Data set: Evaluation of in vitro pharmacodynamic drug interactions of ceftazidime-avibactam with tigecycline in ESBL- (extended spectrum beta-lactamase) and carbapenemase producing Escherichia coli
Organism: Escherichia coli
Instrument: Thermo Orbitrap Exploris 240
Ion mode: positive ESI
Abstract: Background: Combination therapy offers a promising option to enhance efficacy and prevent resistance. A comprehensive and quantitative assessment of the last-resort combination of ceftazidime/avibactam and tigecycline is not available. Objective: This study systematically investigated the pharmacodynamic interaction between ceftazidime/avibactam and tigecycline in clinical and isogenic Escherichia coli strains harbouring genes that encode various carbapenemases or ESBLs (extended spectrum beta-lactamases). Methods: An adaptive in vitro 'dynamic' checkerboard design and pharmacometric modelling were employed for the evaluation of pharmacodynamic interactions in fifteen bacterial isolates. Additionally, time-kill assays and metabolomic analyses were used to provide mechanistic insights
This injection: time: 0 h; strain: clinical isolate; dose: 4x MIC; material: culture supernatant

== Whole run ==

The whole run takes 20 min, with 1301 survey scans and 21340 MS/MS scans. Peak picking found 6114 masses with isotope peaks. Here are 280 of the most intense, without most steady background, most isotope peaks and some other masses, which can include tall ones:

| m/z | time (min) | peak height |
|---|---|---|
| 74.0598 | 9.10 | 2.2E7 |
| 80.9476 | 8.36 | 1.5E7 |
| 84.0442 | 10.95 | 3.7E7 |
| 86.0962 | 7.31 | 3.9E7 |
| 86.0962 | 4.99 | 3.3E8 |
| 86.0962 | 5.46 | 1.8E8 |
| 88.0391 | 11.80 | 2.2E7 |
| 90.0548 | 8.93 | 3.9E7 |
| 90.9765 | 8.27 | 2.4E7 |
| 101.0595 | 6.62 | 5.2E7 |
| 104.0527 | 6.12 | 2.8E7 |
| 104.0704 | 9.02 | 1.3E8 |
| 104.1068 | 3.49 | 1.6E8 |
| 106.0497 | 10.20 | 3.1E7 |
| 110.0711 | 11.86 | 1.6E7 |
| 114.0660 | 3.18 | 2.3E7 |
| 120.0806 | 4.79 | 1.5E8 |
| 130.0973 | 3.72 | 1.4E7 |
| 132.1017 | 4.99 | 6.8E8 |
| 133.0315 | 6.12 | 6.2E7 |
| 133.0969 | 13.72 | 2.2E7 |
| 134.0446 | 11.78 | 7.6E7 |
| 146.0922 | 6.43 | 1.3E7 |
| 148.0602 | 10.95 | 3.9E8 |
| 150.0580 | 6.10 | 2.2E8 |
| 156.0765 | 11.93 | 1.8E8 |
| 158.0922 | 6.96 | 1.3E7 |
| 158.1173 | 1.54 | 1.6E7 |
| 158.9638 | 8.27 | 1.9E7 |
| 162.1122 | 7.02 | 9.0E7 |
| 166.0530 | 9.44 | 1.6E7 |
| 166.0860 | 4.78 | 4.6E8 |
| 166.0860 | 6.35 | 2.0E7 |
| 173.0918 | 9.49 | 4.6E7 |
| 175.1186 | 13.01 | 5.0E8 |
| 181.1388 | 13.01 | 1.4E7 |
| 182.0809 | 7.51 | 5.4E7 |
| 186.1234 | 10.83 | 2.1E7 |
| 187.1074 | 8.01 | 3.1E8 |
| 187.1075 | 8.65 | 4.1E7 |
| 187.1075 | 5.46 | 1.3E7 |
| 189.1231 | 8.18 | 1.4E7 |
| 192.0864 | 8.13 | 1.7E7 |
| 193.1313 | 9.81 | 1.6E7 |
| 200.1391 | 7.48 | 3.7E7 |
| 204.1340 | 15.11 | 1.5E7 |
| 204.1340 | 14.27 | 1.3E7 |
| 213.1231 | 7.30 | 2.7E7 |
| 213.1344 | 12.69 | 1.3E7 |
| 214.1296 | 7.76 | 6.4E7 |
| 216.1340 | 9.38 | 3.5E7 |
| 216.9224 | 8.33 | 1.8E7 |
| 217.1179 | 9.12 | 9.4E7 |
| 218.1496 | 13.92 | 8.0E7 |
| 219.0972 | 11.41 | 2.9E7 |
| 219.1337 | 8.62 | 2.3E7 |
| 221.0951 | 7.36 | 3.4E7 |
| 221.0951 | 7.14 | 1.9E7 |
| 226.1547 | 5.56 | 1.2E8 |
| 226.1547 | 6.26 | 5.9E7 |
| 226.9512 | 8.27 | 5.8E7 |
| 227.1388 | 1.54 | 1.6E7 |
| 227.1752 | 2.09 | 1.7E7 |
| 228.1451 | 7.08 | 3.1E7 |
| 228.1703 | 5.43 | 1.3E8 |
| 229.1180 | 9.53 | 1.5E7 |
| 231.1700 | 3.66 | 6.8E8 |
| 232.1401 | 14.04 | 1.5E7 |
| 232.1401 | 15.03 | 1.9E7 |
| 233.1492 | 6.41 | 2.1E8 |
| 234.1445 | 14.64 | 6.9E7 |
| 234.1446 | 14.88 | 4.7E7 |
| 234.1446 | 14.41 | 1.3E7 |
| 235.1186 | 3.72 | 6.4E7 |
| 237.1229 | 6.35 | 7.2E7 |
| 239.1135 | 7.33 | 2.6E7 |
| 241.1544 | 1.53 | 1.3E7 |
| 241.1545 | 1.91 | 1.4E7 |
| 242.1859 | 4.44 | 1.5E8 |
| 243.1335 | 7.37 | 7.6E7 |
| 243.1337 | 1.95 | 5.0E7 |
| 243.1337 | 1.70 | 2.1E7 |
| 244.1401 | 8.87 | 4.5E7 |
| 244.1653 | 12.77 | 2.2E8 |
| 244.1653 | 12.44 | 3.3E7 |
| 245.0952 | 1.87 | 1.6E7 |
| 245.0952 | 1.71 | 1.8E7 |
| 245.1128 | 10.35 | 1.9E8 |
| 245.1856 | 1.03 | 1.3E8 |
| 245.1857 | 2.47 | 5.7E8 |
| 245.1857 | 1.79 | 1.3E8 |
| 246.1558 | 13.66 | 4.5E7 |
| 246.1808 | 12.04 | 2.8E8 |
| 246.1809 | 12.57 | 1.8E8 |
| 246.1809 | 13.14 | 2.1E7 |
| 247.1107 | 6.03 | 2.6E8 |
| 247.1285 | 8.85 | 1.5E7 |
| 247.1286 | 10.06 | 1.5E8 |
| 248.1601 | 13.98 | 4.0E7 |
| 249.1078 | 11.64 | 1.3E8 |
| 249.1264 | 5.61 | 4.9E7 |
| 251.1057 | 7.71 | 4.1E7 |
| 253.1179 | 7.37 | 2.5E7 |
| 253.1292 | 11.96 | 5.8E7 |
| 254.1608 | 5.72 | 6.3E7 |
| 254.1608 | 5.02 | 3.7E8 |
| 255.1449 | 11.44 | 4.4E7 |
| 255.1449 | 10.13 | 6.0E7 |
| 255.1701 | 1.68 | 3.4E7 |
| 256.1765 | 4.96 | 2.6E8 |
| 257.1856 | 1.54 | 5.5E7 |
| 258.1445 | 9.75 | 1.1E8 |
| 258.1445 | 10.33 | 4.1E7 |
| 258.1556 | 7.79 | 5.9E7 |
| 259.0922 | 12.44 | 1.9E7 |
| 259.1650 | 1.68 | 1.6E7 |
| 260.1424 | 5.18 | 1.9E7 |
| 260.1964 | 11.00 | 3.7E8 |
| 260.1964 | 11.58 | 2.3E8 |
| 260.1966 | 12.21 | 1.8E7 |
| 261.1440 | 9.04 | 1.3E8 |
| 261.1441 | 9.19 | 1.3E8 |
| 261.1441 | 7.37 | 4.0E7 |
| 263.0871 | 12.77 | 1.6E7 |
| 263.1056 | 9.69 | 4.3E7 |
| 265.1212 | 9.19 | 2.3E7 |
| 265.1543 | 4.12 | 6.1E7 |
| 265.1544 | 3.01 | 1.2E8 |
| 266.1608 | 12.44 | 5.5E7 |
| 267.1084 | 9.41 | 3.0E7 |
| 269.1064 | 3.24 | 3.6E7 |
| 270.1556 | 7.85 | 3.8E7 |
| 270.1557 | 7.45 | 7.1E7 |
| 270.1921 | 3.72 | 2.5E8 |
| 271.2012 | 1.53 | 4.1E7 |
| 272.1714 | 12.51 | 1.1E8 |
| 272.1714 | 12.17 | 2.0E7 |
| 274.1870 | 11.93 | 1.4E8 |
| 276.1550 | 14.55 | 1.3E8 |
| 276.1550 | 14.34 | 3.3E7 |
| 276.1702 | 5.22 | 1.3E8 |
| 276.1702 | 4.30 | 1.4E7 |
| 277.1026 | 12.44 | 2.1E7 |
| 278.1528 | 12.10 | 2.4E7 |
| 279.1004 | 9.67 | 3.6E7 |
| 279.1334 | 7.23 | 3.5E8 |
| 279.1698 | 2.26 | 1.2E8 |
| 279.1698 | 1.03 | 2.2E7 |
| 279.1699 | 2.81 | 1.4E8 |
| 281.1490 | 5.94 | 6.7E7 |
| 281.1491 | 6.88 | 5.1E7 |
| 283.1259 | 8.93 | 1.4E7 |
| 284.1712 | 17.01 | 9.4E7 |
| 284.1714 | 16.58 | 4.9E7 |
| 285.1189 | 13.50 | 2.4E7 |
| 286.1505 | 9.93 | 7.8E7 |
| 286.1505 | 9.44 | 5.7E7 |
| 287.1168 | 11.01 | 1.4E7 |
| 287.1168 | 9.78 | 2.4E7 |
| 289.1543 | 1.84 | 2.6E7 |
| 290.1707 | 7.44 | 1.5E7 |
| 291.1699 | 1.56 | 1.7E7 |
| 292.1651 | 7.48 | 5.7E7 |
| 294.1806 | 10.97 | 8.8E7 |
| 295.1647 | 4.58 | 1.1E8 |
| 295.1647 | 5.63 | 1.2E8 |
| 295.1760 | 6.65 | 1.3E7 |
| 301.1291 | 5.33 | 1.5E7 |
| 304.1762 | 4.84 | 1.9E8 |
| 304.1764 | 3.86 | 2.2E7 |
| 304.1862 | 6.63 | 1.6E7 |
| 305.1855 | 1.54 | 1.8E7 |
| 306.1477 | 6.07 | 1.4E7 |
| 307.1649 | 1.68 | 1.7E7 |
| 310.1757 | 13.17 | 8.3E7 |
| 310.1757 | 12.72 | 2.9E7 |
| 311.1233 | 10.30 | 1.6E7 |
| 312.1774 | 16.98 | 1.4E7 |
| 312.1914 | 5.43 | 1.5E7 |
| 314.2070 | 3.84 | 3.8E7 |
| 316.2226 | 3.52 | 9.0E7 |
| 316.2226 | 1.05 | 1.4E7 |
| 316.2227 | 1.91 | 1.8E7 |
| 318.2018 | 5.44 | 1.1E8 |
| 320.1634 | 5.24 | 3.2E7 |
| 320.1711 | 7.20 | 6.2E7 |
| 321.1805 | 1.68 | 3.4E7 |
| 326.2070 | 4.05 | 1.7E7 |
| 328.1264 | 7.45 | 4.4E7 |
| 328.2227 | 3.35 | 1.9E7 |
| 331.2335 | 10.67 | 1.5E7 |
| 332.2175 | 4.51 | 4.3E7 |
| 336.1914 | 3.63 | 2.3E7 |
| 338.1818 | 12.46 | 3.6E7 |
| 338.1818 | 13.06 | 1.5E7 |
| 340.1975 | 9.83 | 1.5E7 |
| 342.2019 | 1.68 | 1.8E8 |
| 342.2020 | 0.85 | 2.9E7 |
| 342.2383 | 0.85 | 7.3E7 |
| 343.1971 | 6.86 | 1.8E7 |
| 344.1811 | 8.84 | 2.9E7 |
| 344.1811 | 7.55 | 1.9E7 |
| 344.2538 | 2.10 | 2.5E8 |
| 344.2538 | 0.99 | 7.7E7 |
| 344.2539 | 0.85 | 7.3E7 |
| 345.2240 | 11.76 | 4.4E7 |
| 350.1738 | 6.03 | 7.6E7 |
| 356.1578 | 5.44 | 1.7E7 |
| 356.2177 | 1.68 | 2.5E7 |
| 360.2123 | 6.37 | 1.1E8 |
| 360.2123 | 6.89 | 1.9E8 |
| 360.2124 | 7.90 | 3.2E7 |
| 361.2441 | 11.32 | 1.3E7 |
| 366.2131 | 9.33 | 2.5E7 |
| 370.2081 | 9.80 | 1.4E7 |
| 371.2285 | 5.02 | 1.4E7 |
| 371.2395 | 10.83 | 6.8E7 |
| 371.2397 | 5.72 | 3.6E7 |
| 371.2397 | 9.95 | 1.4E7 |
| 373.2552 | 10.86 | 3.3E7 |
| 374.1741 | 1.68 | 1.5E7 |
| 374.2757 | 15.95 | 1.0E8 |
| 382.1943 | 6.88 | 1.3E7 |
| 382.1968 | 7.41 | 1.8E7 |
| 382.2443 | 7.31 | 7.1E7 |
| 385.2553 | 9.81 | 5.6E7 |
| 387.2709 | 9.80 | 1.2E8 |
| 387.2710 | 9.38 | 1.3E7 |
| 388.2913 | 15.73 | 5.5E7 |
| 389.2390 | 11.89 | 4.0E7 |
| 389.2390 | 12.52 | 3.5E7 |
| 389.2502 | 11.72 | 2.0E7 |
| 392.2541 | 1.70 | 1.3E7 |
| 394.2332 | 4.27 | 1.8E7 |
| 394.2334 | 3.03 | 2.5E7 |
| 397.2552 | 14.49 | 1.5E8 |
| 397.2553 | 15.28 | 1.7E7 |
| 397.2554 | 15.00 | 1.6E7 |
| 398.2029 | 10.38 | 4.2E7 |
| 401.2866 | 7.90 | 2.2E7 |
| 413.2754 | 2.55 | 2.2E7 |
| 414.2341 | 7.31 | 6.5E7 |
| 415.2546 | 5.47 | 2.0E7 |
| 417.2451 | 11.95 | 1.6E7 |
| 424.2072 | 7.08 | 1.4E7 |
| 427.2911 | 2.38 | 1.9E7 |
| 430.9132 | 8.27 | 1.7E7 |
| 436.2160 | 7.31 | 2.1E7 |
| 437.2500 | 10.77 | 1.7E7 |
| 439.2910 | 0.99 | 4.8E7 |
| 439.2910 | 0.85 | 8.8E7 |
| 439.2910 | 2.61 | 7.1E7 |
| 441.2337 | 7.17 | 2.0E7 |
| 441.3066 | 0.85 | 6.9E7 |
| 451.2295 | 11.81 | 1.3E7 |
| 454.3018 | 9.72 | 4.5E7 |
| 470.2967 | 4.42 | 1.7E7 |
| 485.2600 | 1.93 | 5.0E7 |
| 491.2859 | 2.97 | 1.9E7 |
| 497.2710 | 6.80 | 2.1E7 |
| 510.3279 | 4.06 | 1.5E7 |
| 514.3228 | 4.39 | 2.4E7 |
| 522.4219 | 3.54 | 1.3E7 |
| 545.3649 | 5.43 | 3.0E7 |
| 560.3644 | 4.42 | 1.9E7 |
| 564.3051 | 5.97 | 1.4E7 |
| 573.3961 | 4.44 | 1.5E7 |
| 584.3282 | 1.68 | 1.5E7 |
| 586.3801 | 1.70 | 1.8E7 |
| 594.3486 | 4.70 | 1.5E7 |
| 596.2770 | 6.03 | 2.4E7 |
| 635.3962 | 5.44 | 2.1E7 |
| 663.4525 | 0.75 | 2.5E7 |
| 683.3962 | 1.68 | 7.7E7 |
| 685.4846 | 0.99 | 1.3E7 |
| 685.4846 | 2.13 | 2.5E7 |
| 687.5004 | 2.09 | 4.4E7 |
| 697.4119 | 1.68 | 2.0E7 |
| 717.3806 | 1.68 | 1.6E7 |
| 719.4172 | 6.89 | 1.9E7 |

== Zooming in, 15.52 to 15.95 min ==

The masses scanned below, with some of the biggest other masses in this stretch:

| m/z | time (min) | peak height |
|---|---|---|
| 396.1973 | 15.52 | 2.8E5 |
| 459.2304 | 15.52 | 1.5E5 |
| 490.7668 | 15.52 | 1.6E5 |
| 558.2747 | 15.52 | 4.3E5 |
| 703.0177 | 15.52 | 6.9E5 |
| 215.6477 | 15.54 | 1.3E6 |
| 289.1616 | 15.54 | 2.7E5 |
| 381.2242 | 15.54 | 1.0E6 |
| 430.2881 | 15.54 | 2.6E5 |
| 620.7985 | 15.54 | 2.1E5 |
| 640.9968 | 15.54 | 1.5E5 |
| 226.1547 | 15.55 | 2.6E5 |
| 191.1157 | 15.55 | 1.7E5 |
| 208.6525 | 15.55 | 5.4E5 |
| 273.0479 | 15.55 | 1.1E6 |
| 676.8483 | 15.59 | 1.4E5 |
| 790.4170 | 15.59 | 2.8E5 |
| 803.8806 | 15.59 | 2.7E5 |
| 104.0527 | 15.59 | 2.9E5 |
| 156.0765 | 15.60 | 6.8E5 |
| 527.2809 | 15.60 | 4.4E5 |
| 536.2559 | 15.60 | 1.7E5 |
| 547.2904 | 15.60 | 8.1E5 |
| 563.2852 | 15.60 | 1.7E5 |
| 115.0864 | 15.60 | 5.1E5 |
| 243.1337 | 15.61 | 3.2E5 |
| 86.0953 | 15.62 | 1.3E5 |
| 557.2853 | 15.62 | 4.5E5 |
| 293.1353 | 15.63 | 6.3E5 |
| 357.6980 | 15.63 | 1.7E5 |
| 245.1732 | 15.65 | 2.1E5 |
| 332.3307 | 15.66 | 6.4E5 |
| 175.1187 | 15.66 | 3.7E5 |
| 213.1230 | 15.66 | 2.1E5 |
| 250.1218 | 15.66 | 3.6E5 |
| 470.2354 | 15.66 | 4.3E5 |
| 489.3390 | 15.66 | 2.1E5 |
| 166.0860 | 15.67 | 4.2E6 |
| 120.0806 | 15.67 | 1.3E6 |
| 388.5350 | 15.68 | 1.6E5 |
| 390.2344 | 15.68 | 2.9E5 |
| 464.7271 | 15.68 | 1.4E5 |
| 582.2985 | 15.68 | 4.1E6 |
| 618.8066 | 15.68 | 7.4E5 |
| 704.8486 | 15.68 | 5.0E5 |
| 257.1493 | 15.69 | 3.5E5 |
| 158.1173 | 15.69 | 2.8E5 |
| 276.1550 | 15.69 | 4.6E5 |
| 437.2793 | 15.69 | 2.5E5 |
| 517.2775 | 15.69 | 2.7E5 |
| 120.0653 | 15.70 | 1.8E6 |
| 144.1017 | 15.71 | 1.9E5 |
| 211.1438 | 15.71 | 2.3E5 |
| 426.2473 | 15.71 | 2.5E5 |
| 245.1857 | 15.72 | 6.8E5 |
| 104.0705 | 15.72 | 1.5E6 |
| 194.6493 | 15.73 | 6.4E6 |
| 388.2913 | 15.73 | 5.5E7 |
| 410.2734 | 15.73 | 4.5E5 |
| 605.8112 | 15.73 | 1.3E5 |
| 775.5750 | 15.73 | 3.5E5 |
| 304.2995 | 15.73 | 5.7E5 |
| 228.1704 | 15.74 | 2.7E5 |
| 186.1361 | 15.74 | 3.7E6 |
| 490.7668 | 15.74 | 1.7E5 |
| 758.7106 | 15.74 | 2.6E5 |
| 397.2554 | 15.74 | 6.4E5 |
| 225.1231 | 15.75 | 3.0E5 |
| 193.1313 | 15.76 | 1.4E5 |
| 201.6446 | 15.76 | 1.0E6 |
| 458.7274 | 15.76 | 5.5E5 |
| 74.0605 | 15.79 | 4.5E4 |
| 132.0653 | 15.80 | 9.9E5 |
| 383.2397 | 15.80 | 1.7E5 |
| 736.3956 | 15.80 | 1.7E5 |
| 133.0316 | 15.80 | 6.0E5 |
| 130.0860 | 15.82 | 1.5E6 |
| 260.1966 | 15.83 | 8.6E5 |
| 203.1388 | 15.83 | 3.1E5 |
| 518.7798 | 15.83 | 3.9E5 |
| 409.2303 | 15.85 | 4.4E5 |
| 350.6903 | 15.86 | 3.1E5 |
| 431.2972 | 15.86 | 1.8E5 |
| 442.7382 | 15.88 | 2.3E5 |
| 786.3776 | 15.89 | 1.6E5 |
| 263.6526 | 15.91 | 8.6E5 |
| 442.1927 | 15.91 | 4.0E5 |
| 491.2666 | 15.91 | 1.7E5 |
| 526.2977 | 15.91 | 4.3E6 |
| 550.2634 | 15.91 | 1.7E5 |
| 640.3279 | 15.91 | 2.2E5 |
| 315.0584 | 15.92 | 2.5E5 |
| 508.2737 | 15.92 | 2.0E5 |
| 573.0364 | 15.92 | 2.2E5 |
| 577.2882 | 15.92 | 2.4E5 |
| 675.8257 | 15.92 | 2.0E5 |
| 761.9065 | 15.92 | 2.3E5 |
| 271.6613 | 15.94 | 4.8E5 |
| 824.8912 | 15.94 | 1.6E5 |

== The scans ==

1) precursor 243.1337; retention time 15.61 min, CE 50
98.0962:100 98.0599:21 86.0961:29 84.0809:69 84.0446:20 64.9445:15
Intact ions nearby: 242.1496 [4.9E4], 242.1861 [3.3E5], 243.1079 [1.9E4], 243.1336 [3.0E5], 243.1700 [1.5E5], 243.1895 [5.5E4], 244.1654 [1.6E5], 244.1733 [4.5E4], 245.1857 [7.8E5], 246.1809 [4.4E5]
Ion formula C11H19N2O4+; adduct and structure open.
Assigned peaks: 98.0962 C6H12N+; 98.0599 C5H8NO+; 86.0961 C5H12N+; 84.0809 C5H10N+; 84.0446 C4H6NO+

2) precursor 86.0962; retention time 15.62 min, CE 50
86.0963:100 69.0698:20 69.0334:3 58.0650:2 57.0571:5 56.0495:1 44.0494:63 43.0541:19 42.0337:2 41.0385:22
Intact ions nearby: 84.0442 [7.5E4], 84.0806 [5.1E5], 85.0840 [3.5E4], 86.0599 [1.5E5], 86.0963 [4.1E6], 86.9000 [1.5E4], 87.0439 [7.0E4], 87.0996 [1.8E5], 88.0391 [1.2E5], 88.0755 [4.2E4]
Ion formula C5H12N+; adduct and structure open.
Assigned peaks: 86.0963 precursor; 69.0698 C5H9+; 44.0494 C2H6N+; 43.0541 C3H7+; 41.0385 C3H5+

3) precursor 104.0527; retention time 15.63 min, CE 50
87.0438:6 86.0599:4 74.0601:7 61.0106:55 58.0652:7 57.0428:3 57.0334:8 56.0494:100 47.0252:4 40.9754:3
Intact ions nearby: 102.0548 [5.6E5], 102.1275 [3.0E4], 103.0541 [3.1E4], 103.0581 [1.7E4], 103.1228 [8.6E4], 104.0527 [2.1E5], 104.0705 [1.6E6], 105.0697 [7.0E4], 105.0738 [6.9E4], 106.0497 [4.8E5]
Ion formula C4H10NS+; adduct and structure open. Possibly formed in the source.
Assigned peaks: 61.0106 C2H5S+; 58.0652 C3H8N+; 56.0494 C3H6N+

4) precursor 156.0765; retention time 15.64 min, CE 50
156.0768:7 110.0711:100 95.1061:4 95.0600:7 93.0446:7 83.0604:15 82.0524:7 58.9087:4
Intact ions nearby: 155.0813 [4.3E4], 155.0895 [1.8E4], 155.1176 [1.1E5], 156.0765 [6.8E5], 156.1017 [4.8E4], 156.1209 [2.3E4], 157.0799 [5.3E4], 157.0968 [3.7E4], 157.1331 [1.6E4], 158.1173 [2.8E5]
histidine, C6H9N3O2, [M+H]+, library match (level 2). SMILES NC(Cc1cnc[nH]1)C(=O)O. Belongs to Organic acids and derivatives / Carboxylic acids and derivatives.
Assigned peaks: 156.0768 precursor; 110.0711 C5H8N3+ histidine immonium; 95.0600 C5H7N2+; 93.0446 C5H5N2+; 83.0604 C4H7N2+ (*Cc1cnc[nH]1)

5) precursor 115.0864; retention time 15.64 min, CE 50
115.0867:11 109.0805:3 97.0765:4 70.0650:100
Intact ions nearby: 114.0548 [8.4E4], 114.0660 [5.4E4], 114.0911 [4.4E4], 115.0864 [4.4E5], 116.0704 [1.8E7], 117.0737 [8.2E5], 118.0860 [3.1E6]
Ion formula C5H11N2O+; adduct and structure open. Likely class: Carboxylic acids and derivatives. Possibly formed in the source.
Assigned peaks: 115.0867 precursor; 70.0650 C4H8N+

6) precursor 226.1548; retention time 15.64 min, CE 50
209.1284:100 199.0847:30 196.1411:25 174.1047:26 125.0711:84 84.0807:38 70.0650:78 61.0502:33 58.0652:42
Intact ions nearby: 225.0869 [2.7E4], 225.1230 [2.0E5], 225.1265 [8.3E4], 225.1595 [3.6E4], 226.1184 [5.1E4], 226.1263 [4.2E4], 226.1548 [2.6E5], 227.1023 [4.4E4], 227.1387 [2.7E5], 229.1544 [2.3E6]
Ion C11H20N3O2+, likely [M+H]+ of C11H19N3O2; structure open.
Assigned peaks: 209.1284 C11H17N2O2+; 125.0711 C6H9N2O+; 84.0807 C5H10N+; 70.0650 C4H8N+; 58.0652 C3H8N+

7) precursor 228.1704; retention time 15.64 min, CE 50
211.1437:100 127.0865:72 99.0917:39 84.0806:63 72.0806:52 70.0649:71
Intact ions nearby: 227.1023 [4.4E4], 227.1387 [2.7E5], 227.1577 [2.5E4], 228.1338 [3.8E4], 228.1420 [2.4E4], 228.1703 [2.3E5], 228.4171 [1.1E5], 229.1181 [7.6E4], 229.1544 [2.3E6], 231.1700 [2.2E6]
Ion formula C11H22N3O2+; adduct and structure open.
Assigned peaks: 211.1437 C11H19N2O2+; 127.0865 C6H11N2O+; 99.0917 C5H11N2+; 84.0806 C5H10N+; 72.0806 C4H10N+; 70.0649 C4H8N+
Possible structures for C11H21N3O2 [M+H]+ (probability): 0.07 CC(C)CC1NC(=O)C(CCCN)NC1=O (in silico); 0.04 3-(4-aminobutyl)-6-propan-2-ylpiperazine-2,5-dione, CC(C)C1NC(=O)C(CCCCN)NC1=O (in silico); 0.89 none of these

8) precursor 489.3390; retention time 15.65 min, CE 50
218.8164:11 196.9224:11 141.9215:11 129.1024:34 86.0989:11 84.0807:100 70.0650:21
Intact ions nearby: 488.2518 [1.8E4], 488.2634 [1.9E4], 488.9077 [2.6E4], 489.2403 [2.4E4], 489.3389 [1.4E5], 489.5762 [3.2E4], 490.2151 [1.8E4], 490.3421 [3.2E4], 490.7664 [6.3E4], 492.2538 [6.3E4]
Ion formula C22H45N6O6+; adduct and structure open. Likely class: Polypeptides.
Assigned peaks: 129.1024 C6H13N2O+; 84.0807 C5H10N+; 70.0650 C4H8N+

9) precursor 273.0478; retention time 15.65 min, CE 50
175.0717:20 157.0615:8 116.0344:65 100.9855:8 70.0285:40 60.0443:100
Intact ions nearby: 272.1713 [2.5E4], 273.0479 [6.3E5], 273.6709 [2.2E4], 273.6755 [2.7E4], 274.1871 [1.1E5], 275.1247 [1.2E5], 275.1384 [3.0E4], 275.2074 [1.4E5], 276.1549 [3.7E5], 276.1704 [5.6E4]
Ion C6H14N2O8P+, likely [M+H]+ of C6H13N2O8P; structure open. Likely class: Carboxylic acids and derivatives.
Assigned peaks: 175.0717 C6H11N2O4+; 157.0615 C4H14O4P+; 116.0344 C4H6NO3+; 70.0285 C3H4NO+; 60.0443 C2H6NO+
Possible structures for C6H13N2O8P [M+H]+ (probability): 0.13 NC(CO)C(=O)NC(COP(=O)(O)O)C(=O)O (in silico); 0.07 NC(COP(=O)(O)O)C(=O)NC(CO)C(=O)O (in silico); 0.80 none of these

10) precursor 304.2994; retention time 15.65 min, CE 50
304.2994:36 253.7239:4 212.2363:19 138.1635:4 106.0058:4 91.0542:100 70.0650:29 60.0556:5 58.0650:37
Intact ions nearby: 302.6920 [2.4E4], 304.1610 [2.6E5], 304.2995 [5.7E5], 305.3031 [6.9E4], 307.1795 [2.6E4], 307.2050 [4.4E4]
Benzododecinium, CCCCCCCCCCCC[N+](C)(C)Cc1ccccc1 or a close isomer (C21H38N, [M]+). Likely class: Benzene and substituted derivatives.
Assigned peaks: 304.2994 precursor; 212.2363 C14H30N+; 91.0542 C7H7+; 70.0650 C4H8N+; 58.0650 C3H8N+

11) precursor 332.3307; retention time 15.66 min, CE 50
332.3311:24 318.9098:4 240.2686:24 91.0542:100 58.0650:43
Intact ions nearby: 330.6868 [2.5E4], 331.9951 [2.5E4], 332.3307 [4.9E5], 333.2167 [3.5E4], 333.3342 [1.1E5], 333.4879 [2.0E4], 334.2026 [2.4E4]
Benzyl-dimethyl-tetradecylammonium, CCCCCCCCCCCCCC[N+](C)(C)Cc1ccccc1 or a close isomer (C23H42N, [M]+). Likely class: Benzene and substituted derivatives.
Assigned peaks: 332.3311 precursor; 240.2686 C16H34N+; 91.0542 C7H7+; 58.0650 C3H8N+

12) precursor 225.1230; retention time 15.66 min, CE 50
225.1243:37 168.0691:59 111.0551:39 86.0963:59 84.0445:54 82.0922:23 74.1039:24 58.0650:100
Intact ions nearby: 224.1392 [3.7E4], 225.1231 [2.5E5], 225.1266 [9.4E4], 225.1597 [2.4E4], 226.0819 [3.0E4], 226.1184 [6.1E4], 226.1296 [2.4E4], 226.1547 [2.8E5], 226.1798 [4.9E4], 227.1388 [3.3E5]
Ion formula C11H17N2O3+; adduct and structure open.
Assigned peaks: 225.1243 precursor; 111.0551 C5H7N2O+; 86.0963 C5H12N+; 84.0445 C4H6NO+; 58.0650 C3H8N+

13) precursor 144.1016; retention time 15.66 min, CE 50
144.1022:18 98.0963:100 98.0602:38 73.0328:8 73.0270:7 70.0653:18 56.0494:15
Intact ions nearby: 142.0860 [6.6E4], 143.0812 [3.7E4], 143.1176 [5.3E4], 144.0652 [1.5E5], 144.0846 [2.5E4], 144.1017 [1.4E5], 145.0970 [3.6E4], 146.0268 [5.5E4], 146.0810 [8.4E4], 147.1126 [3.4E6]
Ion formula C7H14NO2+; adduct and structure open.
Assigned peaks: 144.1022 precursor; 98.0963 C6H12N+; 98.0602 C5H8NO+; 70.0653 C4H8N+; 56.0494 C3H6N+

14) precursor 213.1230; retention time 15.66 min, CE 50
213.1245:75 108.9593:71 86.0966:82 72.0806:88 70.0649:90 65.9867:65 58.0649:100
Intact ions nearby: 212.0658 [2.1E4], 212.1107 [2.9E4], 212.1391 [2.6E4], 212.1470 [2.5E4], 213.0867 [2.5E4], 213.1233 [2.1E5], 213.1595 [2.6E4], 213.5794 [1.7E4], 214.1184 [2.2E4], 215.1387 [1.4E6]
Ion formula C10H17N2O3+; adduct and structure open.
Assigned peaks: 213.1245 precursor; 86.0966 C5H12N+; 72.0806 C4H10N+; 70.0649 C4H8N+; 58.0649 C3H8N+

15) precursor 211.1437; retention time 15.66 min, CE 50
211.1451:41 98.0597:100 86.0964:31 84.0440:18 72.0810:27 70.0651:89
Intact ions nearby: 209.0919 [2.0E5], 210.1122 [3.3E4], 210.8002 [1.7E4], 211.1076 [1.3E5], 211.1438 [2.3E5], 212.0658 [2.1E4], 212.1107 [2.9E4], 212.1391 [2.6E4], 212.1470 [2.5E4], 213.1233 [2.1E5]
Ion formula C11H19N2O2+; adduct and structure open. Likely class: Carboxylic acids and derivatives.
Assigned peaks: 211.1451 precursor; 98.0597 C5H8NO+; 86.0964 C5H12N+; 84.0440 C4H6NO+; 72.0810 C4H10N+; 70.0651 C4H8N+

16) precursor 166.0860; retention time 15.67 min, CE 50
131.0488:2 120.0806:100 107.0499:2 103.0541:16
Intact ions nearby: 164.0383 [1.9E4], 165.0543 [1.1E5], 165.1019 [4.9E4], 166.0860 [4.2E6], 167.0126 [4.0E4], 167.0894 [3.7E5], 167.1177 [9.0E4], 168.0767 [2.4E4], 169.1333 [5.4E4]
Phenylalanine, C9H11NO2, [M+H]+, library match (level 2). SMILES NC(Cc1ccccc1)C(=O)O. Compound class: Organic acids and derivatives / Carboxylic acids and derivatives.
Assigned peaks: 131.0488 C9H7O+; 120.0806 C8H10N+; 107.0499 C7H7O+; 103.0541 C8H7+

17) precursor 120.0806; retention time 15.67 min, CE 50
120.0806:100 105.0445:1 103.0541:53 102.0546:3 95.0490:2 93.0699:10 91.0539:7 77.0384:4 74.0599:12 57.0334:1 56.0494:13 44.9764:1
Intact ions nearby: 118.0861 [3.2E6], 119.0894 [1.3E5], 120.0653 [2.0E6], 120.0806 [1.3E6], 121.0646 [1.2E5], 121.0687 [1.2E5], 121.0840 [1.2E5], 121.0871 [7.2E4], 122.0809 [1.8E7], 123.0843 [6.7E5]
Ion formula C8H10N+; adduct and structure open. Possibly formed in the source.
Assigned peaks: 120.0806 precursor; 103.0541 C8H7+; 93.0699 C7H9+; 91.0539 C7H7+; 77.0384 C6H5+; 56.0494 C3H6N+

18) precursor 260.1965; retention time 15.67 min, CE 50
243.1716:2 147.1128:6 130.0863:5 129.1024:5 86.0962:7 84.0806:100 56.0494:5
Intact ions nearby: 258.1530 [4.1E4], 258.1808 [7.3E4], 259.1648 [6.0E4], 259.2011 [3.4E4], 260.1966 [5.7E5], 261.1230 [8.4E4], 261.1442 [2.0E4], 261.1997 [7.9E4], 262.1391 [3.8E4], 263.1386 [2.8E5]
[M+H]+, C12H25N3O3, CC(C)CC(NC(=O)C(N)CCCCN)C(=O)O, H-Lys-Leu-OH [level 2] No standard was run, so an isomer is possible. Belongs to Organic acids and derivatives / Carboxylic acids and derivatives.
Assigned peaks: 147.1128 C6H15N2O2+; 130.0863 C6H12NO2+; 129.1024 C6H13N2O+; 86.0962 C5H12N+; 84.0806 C5H10N+; 56.0494 C3H6N+

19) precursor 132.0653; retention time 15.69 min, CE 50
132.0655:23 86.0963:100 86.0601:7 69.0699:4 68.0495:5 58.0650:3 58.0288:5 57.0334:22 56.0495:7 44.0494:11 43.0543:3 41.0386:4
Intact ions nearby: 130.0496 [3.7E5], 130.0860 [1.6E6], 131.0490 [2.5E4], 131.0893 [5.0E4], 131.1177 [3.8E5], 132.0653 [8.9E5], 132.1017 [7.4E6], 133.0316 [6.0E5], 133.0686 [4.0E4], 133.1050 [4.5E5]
Ion formula C5H10NO3+; adduct and structure open. Some main peaks are unassigned, so the spectrum may be mixed. The spectrum may be mixed.

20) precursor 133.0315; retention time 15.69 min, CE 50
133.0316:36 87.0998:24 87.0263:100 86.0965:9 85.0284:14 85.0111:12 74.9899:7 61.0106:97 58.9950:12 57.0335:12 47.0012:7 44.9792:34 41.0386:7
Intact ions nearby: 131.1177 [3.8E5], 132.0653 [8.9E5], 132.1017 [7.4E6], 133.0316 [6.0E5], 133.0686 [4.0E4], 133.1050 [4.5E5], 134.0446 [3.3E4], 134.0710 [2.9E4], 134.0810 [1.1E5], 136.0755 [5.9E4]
Ion C5H9O2S+, likely [M+H]+ of C5H8O2S; structure open.
Assigned peaks: 133.0316 precursor; 87.0263 C4H7S+; 85.0284 C4H5O2+; 85.0111 C4H5S+; 74.9899 C2H3OS+; 61.0106 C2H5S+; 58.9950 C2H3S+; 57.0335 C3H5O+; 44.9792 CHS+; 41.0386 C3H5+
Possible structures for C5H8O2S [M+H]+ (probability): 0.19 3-methylsulfanyloxolan-2-one, CSC1CCOC1=O; 0.81 none of these

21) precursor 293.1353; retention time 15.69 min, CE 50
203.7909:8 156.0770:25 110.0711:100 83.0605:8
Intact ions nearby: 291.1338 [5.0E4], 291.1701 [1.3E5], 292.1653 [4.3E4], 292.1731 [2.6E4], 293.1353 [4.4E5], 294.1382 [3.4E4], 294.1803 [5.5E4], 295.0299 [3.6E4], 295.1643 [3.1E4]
[M+H]+ of C12H16N6O3; probably His-his, NC(Cc1c[nH]cn1)C(=O)NC(Cc1c[nH]cn1)C(=O)O or a near isomer. Likely class: Carboxylic acids and derivatives.
Assigned peaks: 156.0770 C6H10N3O2+; 110.0711 C5H8N3+; 83.0605 C4H7N2+

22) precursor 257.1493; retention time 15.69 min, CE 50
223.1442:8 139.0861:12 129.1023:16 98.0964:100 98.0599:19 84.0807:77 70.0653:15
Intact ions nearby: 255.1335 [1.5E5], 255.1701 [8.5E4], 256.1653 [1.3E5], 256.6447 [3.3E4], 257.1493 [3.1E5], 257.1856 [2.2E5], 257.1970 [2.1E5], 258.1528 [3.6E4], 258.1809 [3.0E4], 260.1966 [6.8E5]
Ion C12H21N2O4+, likely [M+H]+ of C12H20N2O4; structure open. Likely class: Carboxylic acids and derivatives. The spectrum may be mixed.
Assigned peaks: 139.0861 C7H11N2O+; 129.1023 C6H13N2O+; 98.0964 C6H12N+; 98.0599 C5H8NO+; 84.0807 C5H10N+; 70.0653 C4H8N+
Possible structures for C12H20N2O4 [M+H]+ (probability): 0.10 CCC(C)C(NC(=O)CN1CCCC1=O)C(=O)O; 0.06 CC(C)CC(NC(=O)C1CCCN1C=O)C(=O)O (in silico); 0.05 CCC(C)C(NC(=O)C1CCCN1C=O)C(=O)O (in silico); 0.03 CC(C)CC(NC(=O)CN1CCCC1=O)C(=O)O; 0.76 none of these

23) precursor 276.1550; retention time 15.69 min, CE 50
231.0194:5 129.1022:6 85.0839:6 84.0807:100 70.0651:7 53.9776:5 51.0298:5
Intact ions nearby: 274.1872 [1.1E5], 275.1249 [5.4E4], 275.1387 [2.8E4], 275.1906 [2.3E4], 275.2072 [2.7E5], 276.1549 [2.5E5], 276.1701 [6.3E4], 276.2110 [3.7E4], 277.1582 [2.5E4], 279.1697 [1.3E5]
Tentatively lysylglutamic acid, NCCCCC(N)C(=O)NC(CCC(=O)O)C(=O)O or a related isomer (C11H21N3O5, [M+H]+). Likely class: Carboxylic acids and derivatives.
Assigned peaks: 129.1022 C6H13N2O+; 84.0807 C5H10N+; 70.0651 C4H8N+

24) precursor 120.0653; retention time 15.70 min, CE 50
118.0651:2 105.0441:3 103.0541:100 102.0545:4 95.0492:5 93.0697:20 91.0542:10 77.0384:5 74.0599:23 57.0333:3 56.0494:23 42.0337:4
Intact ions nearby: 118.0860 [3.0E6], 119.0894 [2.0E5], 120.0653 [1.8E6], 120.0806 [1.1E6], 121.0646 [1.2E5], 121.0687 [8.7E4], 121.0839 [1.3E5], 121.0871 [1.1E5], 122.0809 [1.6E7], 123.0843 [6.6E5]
Ion formula C4H10NO3+; adduct and structure open.

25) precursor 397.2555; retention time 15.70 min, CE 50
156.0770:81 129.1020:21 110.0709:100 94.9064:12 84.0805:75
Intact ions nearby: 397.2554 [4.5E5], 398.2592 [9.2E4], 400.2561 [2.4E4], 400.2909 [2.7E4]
Tentatively CC(C)CC(NC(=O)C(N)CCCCN)C(=O)NC(Cc1cnc[nH]1)C(=O)O or a related isomer (C18H32N6O4, [M+H]+). Likely class: Polypeptides.
Assigned peaks: 156.0770 C6H10N3O2+; 129.1020 C6H13N2O+; 110.0709 C5H8N3+; 84.0805 C5H10N+
Possible structures for C18H32N6O4 [M+H]+ (probability): 0.08 CC(C)CC(NC(=O)C(N)CCCCN)C(=O)NC(Cc1cnc[nH]1)C(=O)O; 0.08 CCC(C)C(NC(=O)C(N)CCCCN)C(=O)NC(Cc1cnc[nH]1)C(=O)O; 0.84 none of these

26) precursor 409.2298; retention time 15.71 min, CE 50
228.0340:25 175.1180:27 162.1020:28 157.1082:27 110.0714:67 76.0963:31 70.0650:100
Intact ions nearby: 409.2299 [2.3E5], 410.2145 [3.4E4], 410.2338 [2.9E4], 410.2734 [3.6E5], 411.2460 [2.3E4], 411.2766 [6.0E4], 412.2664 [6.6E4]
Ion formula probably C17H29N8O4+.
Assigned peaks: 175.1180 C6H15N4O2+; 162.1020 C9H12N3+; 157.1082 C6H13N4O+; 110.0714 C5H8N3+; 70.0650 C4H8N+
Possible structures for C17H28N8O4 [M+H]+ (probability): 0.22 NC(N)=NCCCC(NC(=O)C1CCCN1C(=O)C(N)Cc1cnc[nH]1)C(=O)O; 0.78 none of these

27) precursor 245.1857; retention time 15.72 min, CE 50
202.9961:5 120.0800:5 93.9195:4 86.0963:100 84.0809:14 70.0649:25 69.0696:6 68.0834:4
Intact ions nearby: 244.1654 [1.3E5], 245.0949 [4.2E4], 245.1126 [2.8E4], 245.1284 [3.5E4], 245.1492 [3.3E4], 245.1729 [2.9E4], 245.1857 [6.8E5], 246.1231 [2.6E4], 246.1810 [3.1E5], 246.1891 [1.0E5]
Tentatively H-Leu-Ile-OH, CCC(C)C(NC(=O)C(N)CC(C)C)C(=O)O or a related isomer (C12H24N2O3, [M+H]+). Likely class: Carboxylic acids and derivatives.
Assigned peaks: 120.0800 C8H10N+; 86.0963 C5H12N+; 84.0809 C5H10N+; 70.0649 C4H8N+; 69.0696 C5H9+

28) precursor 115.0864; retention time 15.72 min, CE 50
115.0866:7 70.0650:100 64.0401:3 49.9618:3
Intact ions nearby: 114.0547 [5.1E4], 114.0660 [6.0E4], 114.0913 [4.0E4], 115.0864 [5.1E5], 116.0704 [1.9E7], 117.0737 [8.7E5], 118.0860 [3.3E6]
Ion C5H11N2O+, likely [M+H]+ of C5H10N2O; structure open. Likely class: Carboxylic acids and derivatives.
Assigned peaks: 115.0866 precursor; 70.0650 C4H8N+
Possible structures for C5H10N2O [M+H]+ (probability): 0.32 prolinamide, NC(=O)C1CCCN1; 0.68 none of these

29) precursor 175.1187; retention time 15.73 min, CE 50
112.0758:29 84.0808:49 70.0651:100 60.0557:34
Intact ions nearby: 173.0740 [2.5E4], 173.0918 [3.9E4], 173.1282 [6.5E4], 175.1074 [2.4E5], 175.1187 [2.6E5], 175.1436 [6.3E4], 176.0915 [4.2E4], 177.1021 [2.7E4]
Likely Arginine, NC(N)=NCCCC(N)C(=O)O (C6H14N4O2, [M+H]+). Likely class: Carboxylic acids and derivatives. The spectrum may be mixed.
Assigned peaks: 84.0808 C5H10N+; 70.0651 C4H8N+
Possible structures for C6H14N4O2 [M+H]+ (probability): 0.75 Arginine, NC(N)=NCCCC(N)C(=O)O; 0.25 none of these

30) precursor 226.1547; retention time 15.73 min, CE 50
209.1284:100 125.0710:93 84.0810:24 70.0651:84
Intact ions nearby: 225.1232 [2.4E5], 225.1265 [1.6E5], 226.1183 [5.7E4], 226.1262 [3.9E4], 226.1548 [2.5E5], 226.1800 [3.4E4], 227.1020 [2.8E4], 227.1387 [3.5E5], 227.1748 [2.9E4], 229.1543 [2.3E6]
Ion C11H20N3O2+, likely [M+H]+ of C11H19N3O2; structure open. Likely class: Carboxylic acids and derivatives.
Assigned peaks: 209.1284 C11H17N2O2+; 125.0710 C6H9N2O+; 84.0810 C5H10N+; 70.0651 C4H8N+

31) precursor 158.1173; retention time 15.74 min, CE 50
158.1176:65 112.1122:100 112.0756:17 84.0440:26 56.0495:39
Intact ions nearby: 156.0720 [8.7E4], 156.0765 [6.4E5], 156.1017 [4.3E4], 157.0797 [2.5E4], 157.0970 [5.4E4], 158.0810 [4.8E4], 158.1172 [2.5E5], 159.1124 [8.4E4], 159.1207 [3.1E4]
Ion C8H16NO2+, likely [M+H]+ of C8H15NO2; structure open. Likely class: Carboxylic acids and derivatives.
Assigned peaks: 158.1176 precursor; 112.1122 C7H14N+; 112.0756 C6H10NO+; 84.0440 C4H6NO+; 56.0495 C3H6N+

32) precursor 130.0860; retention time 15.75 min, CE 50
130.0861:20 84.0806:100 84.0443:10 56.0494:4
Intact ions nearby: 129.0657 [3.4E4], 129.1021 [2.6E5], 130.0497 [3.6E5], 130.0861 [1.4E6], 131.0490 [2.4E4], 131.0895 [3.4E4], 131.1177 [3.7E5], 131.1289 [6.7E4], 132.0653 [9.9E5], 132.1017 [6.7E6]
Tentatively Pipecolic acid, O=C(O)C1CCCCN1 (C6H11NO2, [M+H]+). Likely class: Carboxylic acids and derivatives.
Assigned peaks: 130.0861 precursor; 84.0806 C5H10N+; 84.0443 C4H6NO+
Possible structures for C6H11NO2 [M+H]+ (probability): 0.69 Pipecolic acid, O=C(O)C1CCCCN1; 0.31 none of these

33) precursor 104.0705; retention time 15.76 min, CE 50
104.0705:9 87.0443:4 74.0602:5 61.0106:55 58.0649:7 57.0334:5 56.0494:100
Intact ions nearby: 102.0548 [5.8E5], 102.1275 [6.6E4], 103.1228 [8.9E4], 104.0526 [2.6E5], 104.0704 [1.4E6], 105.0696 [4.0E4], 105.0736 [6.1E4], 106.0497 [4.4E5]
Ion C4H10NO2+, likely [M+H]+ of C4H9NO2; structure open.
Assigned peaks: 104.0705 precursor; 87.0443 C4H7O2+; 74.0602 C3H8NO+; 58.0649 C3H8N+; 57.0334 C3H5O+; 56.0494 C3H6N+
Possible structures for C4H9NO2 [M+H]+ (probability): 0.11 (3-aminooxetan-3-yl)methanol, NC1(CO)COC1; 0.89 none of these

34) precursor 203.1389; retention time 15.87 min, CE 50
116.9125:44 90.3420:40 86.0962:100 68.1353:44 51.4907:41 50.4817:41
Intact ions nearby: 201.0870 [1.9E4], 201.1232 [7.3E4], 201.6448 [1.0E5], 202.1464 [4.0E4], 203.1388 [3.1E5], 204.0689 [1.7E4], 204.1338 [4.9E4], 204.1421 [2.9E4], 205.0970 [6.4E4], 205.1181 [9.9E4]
Ion formula C9H19N2O3+; adduct and structure open. This scan alone may not settle the call. Some main peaks are unassigned, so the spectrum may be mixed.

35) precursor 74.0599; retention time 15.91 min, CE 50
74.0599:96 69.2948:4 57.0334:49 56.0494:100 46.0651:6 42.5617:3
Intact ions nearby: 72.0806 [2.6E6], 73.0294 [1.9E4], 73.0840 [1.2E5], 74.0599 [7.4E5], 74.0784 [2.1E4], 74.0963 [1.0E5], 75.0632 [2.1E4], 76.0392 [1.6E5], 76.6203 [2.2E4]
Ion C3H8NO+, likely [M+H]+ of C3H7NO; structure open.
Assigned peaks: 74.0599 precursor; 57.0334 C3H5O+; 56.0494 C3H6N+; 46.0651 C2H8N+
Possible structures for C3H7NO [M+H]+ (probability): 0.39 Aminoacetone, CC(=O)CN; 0.09 Propanamide, CCC(N)=O; 0.03 2-aminoprop-2-en-1-ol, C=C(N)CO; 0.49 none of these

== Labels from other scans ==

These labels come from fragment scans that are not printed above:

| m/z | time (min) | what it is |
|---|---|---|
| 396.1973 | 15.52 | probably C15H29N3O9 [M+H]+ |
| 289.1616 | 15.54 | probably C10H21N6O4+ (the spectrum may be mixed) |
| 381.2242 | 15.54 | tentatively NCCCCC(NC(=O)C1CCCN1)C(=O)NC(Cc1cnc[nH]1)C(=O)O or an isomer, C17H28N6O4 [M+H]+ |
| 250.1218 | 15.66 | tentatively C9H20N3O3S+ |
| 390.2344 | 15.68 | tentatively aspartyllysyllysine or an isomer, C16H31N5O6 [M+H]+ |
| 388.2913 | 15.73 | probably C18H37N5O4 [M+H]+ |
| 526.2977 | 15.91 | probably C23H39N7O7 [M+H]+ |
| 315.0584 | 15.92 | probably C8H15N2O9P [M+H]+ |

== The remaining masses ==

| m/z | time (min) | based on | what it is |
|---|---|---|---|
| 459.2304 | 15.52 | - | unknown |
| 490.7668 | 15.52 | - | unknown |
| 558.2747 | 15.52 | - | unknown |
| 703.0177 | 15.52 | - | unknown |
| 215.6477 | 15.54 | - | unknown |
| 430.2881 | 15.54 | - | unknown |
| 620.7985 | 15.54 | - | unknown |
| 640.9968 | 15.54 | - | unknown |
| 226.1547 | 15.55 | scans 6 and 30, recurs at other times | probably C11H19N3O2 [M+H]+ (perhaps background, or a peak's tail) |
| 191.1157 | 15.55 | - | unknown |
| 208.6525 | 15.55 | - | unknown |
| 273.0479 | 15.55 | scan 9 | probably C6H13N2O8P [M+H]+ |
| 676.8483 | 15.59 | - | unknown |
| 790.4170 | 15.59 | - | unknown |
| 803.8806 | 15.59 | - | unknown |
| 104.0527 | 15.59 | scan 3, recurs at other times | C4H10NS+ (perhaps background, or a peak's tail) |
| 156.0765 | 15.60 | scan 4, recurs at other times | putatively histidine, C6H9N3O2 [M+H]+ (perhaps background, or a peak's tail) |
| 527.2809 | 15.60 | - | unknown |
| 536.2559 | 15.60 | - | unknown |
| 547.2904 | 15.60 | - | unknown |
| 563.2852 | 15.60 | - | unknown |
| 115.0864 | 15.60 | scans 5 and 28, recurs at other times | probably C5H10N2O [M+H]+ (perhaps background, or a peak's tail) |
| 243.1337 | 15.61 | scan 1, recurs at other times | C11H19N2O4+ (perhaps background, or a peak's tail) |
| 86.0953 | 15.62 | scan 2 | C5H12N+ |
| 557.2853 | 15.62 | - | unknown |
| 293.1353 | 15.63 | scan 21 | likely His-his or an isomer, C12H16N6O3 [M+H]+ |
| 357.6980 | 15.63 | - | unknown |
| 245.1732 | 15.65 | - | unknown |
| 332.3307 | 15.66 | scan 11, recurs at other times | Benzyl-dimethyl-tetradecylammonium or an isomer, C23H42N [M]+, usually a lab contaminant (perhaps background, or a peak's tail) |
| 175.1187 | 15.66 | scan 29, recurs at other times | likely Arginine, C6H14N4O2 [M+H]+ (the spectrum may be mixed) (perhaps background, or a peak's tail) |
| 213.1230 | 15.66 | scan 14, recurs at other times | C10H17N2O3+ (perhaps background, or a peak's tail) |
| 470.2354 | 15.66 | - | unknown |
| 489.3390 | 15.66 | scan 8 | C22H45N6O6+ |
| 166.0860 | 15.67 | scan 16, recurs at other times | putatively Phenylalanine, C9H11NO2 [M+H]+ (perhaps background, or a peak's tail) |
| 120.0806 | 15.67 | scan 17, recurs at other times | C8H10N+ (perhaps background, or a peak's tail) |
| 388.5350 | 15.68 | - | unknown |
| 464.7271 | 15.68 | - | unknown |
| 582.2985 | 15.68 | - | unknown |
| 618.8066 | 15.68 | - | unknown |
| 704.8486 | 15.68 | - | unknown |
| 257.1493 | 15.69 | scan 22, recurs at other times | probably C12H20N2O4 [M+H]+ (the spectrum may be mixed) (perhaps background, or a peak's tail) |
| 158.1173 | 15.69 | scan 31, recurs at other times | probably C8H15NO2 [M+H]+ (perhaps background, or a peak's tail) |
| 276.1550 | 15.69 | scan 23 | tentatively lysylglutamic acid or an isomer, C11H21N3O5 [M+H]+ |
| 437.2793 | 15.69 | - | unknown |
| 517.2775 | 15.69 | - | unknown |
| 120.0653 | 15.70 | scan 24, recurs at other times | probably C4H10NO3+ (perhaps background, or a peak's tail) |
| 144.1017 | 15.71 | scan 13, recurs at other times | C7H14NO2+ (perhaps background, or a peak's tail) |
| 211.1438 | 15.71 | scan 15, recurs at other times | C11H19N2O2+ (perhaps background, or a peak's tail) |
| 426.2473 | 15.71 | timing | probably [M+K]+ of the molecule that gives 388.2913 (C18H37N5O4) |
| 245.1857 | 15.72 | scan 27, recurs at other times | tentatively H-Leu-Ile-OH or an isomer, C12H24N2O3 [M+H]+ (perhaps background, or a peak's tail) |
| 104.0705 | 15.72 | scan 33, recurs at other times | probably C4H9NO2 [M+H]+ (perhaps background, or a peak's tail) |
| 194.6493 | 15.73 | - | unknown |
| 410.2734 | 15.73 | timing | probably [M+Na]+ of the molecule that gives 388.2913 (C18H37N5O4) |
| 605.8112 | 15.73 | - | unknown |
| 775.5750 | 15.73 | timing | probably [2M+H]+ of the molecule that gives 388.2913 (C18H37N5O4) |
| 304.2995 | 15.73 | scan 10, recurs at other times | Benzododecinium or an isomer, C21H38N [M]+, usually a lab contaminant (perhaps background, or a peak's tail) |
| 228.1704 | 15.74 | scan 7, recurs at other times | C11H22N3O2+ (perhaps background, or a peak's tail) |
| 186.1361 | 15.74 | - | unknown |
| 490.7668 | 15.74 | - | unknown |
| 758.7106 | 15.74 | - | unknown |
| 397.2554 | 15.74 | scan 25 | tentatively CC(C)CC(NC(=O)C(N)CCCCN)C(=O)NC(Cc1cnc[nH]1)C(=O)O or an isomer, C18H32N6O4 [M+H]+ |
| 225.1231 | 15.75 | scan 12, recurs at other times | C11H17N2O3+ (perhaps background, or a peak's tail) |
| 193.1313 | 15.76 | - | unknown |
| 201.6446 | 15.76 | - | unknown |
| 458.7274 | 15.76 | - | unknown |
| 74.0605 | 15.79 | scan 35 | probably C3H7NO [M+H]+ |
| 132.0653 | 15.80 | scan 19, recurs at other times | probably C5H10NO3+ (the spectrum may be mixed) (perhaps background, or a peak's tail) |
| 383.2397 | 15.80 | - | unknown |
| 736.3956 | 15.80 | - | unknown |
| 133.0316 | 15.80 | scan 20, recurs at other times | probably C5H8O2S [M+H]+ (perhaps background, or a peak's tail) |
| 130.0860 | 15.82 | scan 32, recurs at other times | tentatively Pipecolic acid, C6H11NO2 [M+H]+ (perhaps background, or a peak's tail) |
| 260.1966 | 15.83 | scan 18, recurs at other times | putatively H-Lys-Leu-OH or an isomer, C12H25N3O3 [M+H]+ (perhaps background, or a peak's tail) |
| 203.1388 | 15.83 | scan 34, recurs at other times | probably C9H19N2O3+ (the spectrum may be mixed) (perhaps background, or a peak's tail) |
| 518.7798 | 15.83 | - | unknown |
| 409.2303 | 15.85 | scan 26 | tentatively C17H29N8O4+ |
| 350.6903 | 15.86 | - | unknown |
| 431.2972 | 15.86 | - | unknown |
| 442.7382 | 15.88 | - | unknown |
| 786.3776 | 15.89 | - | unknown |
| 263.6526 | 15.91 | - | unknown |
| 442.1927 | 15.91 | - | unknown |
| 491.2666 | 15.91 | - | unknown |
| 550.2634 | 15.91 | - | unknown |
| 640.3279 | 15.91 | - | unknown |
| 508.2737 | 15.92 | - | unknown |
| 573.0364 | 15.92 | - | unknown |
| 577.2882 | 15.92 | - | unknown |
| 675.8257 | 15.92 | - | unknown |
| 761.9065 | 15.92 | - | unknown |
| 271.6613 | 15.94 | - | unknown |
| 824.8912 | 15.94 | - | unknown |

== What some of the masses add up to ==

- At 15.73 min, 4 masses probably come from one molecule, C18H37N5O4: 388.2913 [M+H]+, 410.2734 [M+Na]+, 426.2473 [M+K]+ and 775.5750 [2M+H]+.